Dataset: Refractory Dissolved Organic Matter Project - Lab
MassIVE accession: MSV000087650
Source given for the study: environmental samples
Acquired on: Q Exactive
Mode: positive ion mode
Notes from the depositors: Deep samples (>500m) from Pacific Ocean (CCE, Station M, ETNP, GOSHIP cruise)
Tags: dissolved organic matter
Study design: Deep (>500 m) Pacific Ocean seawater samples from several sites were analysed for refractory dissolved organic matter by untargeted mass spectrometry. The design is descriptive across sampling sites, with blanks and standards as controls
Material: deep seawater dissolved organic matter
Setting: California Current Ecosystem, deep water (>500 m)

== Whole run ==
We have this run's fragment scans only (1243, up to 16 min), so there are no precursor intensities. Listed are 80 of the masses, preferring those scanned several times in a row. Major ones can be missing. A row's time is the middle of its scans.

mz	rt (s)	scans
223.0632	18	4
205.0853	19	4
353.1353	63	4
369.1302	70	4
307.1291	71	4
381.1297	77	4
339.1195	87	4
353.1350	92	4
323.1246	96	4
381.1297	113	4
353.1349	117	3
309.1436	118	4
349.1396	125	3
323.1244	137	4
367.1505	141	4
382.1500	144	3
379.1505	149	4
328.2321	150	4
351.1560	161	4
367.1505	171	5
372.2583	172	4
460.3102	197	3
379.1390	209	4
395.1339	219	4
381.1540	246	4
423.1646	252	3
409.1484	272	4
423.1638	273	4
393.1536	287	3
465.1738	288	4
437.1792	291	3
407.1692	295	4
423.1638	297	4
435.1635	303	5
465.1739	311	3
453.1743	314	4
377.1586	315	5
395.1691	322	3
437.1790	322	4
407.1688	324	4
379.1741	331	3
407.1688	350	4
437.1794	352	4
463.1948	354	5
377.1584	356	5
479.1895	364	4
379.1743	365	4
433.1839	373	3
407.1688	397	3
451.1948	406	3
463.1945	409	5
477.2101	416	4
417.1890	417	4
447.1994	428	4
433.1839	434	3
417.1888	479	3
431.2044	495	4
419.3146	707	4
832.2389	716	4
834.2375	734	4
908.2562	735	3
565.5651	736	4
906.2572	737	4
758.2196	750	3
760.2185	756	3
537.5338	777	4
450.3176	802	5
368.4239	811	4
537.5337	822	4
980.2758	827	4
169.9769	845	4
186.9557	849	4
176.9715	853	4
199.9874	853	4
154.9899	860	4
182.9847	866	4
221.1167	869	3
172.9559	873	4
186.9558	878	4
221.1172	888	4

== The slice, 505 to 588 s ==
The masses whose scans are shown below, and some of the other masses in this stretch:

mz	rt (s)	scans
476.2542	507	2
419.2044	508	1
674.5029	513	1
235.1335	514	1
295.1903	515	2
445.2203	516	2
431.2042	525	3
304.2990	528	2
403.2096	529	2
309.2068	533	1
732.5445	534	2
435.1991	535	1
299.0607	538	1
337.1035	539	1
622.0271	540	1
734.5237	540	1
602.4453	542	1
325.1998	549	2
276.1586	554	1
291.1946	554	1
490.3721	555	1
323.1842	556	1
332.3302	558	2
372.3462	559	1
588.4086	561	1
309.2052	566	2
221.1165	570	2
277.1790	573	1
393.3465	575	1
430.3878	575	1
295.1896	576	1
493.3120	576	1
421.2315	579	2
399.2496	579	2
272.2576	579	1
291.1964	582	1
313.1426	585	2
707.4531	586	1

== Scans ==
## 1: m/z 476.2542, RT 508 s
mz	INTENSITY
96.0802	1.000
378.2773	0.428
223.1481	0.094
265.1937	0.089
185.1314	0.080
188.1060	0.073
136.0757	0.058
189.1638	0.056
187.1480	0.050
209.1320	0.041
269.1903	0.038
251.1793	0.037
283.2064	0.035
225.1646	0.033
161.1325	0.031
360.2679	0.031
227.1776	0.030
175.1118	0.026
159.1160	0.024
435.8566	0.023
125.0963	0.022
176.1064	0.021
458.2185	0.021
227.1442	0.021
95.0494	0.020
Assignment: Mass differences fit H3PO4 to 378.2773. Fragments with one fitting formula: 96.0802 C6H10N+.

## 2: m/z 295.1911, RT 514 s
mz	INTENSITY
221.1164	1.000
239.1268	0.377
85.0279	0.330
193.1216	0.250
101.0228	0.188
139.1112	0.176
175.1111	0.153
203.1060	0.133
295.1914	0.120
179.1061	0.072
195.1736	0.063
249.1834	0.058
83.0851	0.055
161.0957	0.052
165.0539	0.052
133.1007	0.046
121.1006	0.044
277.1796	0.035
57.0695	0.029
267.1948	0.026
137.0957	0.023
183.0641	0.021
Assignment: Fragments with one fitting formula: 139.1112 C9H15O+, 101.0228 C4H5O3+, 85.0279 C4H5O2+, 83.0851 C6H11+.

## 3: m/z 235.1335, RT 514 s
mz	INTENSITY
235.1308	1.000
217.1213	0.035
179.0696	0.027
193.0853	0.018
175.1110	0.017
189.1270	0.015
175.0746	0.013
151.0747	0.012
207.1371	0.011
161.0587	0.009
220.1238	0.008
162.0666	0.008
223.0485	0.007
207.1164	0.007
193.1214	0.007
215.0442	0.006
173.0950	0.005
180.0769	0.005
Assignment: Mass differences fit C3H6 to 193.0853, CH2O2 to 189.1270, C4H8 to 179.0696, C2H4O2 to 175.1110. Fragments with one fitting formula: 173.0950 C12H13O+, 151.0747 C9H11O2+.

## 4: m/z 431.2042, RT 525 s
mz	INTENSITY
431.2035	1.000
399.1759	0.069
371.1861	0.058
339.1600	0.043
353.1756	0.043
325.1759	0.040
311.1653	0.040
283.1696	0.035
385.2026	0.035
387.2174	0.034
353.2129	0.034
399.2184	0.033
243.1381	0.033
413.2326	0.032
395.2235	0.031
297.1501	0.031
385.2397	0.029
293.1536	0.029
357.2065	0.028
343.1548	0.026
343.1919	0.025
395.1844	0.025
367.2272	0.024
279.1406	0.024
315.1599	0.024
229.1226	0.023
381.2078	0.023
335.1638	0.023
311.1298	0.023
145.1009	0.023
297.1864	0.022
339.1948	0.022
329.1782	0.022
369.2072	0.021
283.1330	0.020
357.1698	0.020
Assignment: Ion formula probably C24H31O7+. This scan alone may not settle the call.

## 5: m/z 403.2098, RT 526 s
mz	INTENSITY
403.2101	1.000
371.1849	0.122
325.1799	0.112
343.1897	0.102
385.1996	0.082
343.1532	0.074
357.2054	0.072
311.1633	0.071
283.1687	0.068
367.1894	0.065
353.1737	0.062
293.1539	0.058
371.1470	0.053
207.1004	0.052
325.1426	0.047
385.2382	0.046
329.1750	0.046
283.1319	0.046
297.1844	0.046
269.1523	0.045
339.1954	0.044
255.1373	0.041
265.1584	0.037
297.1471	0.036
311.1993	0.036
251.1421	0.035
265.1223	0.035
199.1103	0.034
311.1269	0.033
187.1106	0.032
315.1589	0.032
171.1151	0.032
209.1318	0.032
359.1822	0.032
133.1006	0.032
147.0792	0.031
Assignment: Ion formula probably C23H31O6+. This scan alone may not settle the call.
Assigned peaks:
  403.2101 = C23H31O6+ (precursor)
  385.1996 = C23H29O5+ (loss of H2O)
  367.1894 = C23H27O4+ (loss of 2 H2O)
  357.2054 = C22H29O4+ (loss of CH2O2)
  353.1737 = C22H25O4+
  343.1897 = C21H27O4+ (loss of C2H4O2)
  343.1532 = C20H23O5+ (loss of C3H8O)
  325.1426 = C20H21O4+
  311.1993 = C21H27O2+ (loss of C2H4O4)
  311.1633 = C20H23O3+ (loss of C3H8O3)
  297.1844 = C20H25O2+ (loss of C3H6O4)
  297.1471 = C19H21O3+ (loss of C4H10O3)
  283.1687 = C19H23O2+ (loss of C4H8O4)
  283.1319 = C18H19O3+ (loss of C5H12O3)
  269.1523 = C18H21O2+ (loss of C5H10O4)
  265.1584 = C19H21O+ (loss of C4H10O5)
  255.1373 = C17H19O2+ (loss of C6H12O4)
  251.1421 = C18H19O+ (loss of C5H12O5)
  209.1318 = C16H17+ (loss of C7H14O6)
  207.1004 = C12H15O3+ (loss of C11H16O3)
  199.1103 = C14H15O+
  187.1106 = C13H15O+
  171.1151 = C13H15+
  147.0792 = C10H11O+
  133.1006 = C10H13+

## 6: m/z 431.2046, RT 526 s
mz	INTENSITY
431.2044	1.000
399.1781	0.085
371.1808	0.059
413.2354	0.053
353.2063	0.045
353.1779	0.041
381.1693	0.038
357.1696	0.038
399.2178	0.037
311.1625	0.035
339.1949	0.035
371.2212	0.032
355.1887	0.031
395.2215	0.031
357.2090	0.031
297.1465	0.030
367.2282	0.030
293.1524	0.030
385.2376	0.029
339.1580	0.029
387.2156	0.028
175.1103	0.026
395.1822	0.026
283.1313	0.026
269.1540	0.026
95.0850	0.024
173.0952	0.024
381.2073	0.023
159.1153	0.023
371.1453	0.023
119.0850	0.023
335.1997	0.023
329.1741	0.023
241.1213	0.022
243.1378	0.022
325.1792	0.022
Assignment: Ion formula probably C24H31O7+. This scan alone may not settle the call.

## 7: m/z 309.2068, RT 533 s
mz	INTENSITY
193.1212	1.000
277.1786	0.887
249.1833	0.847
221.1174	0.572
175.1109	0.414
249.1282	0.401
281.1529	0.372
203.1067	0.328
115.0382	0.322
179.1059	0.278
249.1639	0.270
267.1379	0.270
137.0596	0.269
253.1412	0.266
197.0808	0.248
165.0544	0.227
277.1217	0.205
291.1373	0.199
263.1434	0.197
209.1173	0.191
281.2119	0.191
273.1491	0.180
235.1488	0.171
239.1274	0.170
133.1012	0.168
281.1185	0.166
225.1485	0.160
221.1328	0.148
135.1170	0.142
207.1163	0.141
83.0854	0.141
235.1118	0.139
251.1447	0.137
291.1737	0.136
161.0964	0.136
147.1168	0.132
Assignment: Mass differences fit CO to 281.2119. Fragments with one fitting formula: 115.0382 C5H7O3+, 83.0854 C6H11+.

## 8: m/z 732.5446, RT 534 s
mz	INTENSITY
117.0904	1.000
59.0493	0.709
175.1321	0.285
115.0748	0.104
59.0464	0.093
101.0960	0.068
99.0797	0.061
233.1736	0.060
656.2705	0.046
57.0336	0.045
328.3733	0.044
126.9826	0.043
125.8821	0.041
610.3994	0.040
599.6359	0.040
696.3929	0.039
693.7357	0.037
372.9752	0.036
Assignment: Likely PPG (12), CC(O)COC(C)COC(C)COC(C)COC(C)COC(C)COC(C)COC(C)COC(C)COC(C)COC(C)COC(C)CO (C36H74O13, [M+NH4]+). Likely class: Organooxygen compounds.
Structure candidates for C36H74O13 [M+NH4]+, most likely first:
  PPG (12), CC(O)COC(C)COC(C)COC(C)COC(C)COC(C)COC(C)COC(C)COC(C)COC(C)COC(C)COC(C)CO, p=0.87
  something else, p=0.13
Assigned peaks:
  233.1736 = C12H25O4+
  175.1321 = C9H19O3+
  117.0904 = C6H13O2+
  115.0748 = C6H11O2+
  101.0960 = C6H13O+
  99.0797 = C6H11O+
  59.0493 = C3H7O+
  57.0336 = C3H5O+

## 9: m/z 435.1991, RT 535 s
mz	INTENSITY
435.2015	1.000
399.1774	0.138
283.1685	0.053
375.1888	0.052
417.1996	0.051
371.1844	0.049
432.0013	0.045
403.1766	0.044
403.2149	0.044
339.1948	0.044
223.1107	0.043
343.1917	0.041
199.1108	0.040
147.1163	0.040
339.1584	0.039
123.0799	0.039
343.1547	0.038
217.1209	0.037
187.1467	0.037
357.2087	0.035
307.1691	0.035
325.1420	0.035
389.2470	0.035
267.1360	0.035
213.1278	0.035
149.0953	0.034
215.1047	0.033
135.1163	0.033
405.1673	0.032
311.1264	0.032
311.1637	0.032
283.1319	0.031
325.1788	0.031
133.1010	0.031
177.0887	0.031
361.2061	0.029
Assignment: Mass differences fit 2 H2O to 399.1774. Fragments with one fitting formula: 149.0953 C10H13O+, 147.1163 C11H15+, 135.1163 C10H15+, 133.1010 C10H13+, 123.0799 C8H11O+.

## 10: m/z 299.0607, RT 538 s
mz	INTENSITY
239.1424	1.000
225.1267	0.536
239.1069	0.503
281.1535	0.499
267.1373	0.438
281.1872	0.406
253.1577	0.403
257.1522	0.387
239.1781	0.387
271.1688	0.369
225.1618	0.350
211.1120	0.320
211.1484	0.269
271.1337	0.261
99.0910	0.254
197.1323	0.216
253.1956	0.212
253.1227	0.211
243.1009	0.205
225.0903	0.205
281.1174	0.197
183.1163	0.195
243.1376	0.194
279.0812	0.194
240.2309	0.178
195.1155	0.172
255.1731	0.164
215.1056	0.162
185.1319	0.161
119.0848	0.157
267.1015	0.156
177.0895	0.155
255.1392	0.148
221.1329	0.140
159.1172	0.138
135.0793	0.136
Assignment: Likely calcium adduct ion: CaC12H19O4S+.

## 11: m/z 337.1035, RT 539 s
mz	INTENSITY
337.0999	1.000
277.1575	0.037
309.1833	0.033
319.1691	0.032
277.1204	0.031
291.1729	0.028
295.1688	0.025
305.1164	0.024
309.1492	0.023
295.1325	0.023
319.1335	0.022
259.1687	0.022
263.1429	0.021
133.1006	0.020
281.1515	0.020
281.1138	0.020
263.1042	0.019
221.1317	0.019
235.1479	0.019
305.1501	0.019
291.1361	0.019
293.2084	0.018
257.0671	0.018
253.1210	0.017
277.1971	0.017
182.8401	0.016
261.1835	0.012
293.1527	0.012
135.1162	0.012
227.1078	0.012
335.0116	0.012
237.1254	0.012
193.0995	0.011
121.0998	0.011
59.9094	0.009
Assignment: Fragments with one fitting formula: 135.1162 C10H15+, 133.1006 C10H13+.

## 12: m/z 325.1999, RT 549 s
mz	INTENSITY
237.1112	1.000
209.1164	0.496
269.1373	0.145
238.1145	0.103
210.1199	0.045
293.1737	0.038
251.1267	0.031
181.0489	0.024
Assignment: Ion C18H29O5+, likely [M+H]+ of C18H28O5; structure open.
Assigned peaks:
  269.1373 = C14H21O5+ (loss of C4H8)
  237.1112 = C13H17O4+ (loss of C5H12O)
  209.1164 = C12H17O3+ (loss of C6H12O2)

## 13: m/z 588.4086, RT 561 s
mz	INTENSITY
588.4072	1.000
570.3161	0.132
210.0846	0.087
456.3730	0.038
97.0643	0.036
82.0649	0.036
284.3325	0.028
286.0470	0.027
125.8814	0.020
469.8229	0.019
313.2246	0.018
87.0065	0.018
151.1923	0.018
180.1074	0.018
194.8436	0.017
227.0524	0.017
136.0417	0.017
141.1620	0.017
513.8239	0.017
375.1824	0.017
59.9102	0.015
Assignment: Fragments with one fitting formula: 97.0643 C6H9O+, 82.0649 C5H8N+.

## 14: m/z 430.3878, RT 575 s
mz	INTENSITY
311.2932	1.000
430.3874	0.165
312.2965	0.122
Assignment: Ion formula probably C25H52NO4+.
Structure candidates, most likely first:
  bis(2-hydroxyethyl)-methyl-(2-octadecanoyloxyethyl)azanium, CCCCCCCCCCCCCCCCCC(=O)OCC[N+](C)(CCO)CCO as [M]+, p=0.23
  2-(2-prop-2-enoxyethoxy)ethyl octadecanoate, C=CCOCCOCCOC(=O)CCCCCCCCCCCCCCCCC as [M+NH4]+, p=0.07
  something else, p=0.70
Assigned peaks:
  430.3874 = C25H52NO4+ (precursor)
  311.2932 = C20H39O2+ (loss of C5H13NO2)

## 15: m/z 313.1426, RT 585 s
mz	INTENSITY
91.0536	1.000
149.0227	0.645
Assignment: Likely Benzyl butyl phthalate, CCCCOC(=O)c1ccccc1C(=O)OCc1ccccc1 or a close isomer (C19H20O4, [M+H]+). Likely class: Benzene and substituted derivatives.
Assigned peaks:
  149.0227 = C8H5O3+ (loss of C11H16O)
  91.0536 = C7H7+

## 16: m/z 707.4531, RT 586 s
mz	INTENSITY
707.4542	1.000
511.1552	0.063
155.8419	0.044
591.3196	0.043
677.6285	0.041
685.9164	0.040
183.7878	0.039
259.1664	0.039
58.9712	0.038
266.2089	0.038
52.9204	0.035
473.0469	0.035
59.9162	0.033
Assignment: The ion is C34H68NaO13+. This ion alone may not settle the call.

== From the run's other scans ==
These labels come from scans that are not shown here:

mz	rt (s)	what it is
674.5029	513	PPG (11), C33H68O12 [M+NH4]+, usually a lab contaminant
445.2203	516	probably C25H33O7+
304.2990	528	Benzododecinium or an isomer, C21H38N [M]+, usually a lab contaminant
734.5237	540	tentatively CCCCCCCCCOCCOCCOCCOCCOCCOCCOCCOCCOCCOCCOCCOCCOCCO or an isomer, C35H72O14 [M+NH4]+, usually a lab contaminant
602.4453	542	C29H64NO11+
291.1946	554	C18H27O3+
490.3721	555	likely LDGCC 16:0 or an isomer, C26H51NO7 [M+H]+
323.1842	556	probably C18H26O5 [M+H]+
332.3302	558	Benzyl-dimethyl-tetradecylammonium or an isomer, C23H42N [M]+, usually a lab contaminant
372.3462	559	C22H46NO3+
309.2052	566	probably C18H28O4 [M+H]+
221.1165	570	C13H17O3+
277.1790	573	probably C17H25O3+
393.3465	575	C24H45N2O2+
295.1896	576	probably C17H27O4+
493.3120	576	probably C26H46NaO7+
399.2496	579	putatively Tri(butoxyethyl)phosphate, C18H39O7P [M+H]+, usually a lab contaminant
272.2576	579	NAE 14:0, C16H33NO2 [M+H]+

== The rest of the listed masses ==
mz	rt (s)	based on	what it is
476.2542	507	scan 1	unlabelled
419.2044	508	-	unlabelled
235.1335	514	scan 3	unlabelled
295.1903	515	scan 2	unlabelled
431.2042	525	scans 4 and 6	tentatively C24H31O7+
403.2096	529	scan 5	tentatively C23H31O6+
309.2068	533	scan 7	unlabelled
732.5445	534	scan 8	likely PPG (12), C36H74O13 [M+NH4]+, usually a lab contaminant
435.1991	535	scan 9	unlabelled
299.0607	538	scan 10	probably a calcium adduct ion
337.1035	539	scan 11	unlabelled
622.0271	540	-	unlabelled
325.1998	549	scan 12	probably C18H28O5 [M+H]+
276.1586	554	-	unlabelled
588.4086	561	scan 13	unlabelled
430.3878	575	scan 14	tentatively C25H52NO4+
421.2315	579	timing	probably [M+Na]+ of the molecule that gives 399.2496 (putatively Tri(butoxyethyl)phosphate), usually a lab contaminant
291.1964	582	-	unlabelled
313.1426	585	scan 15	likely Benzyl butyl phthalate or an isomer, C19H20O4 [M+H]+, usually a lab contaminant
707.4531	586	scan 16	probably C34H68NaO13+

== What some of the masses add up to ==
- At 579 s, 2 masses probably come from one molecule, putatively Tri(butoxyethyl)phosphate (C18H39O7P), usually a lab contaminant: 399.2496 [M+H]+ and 421.2315 [M+Na]+.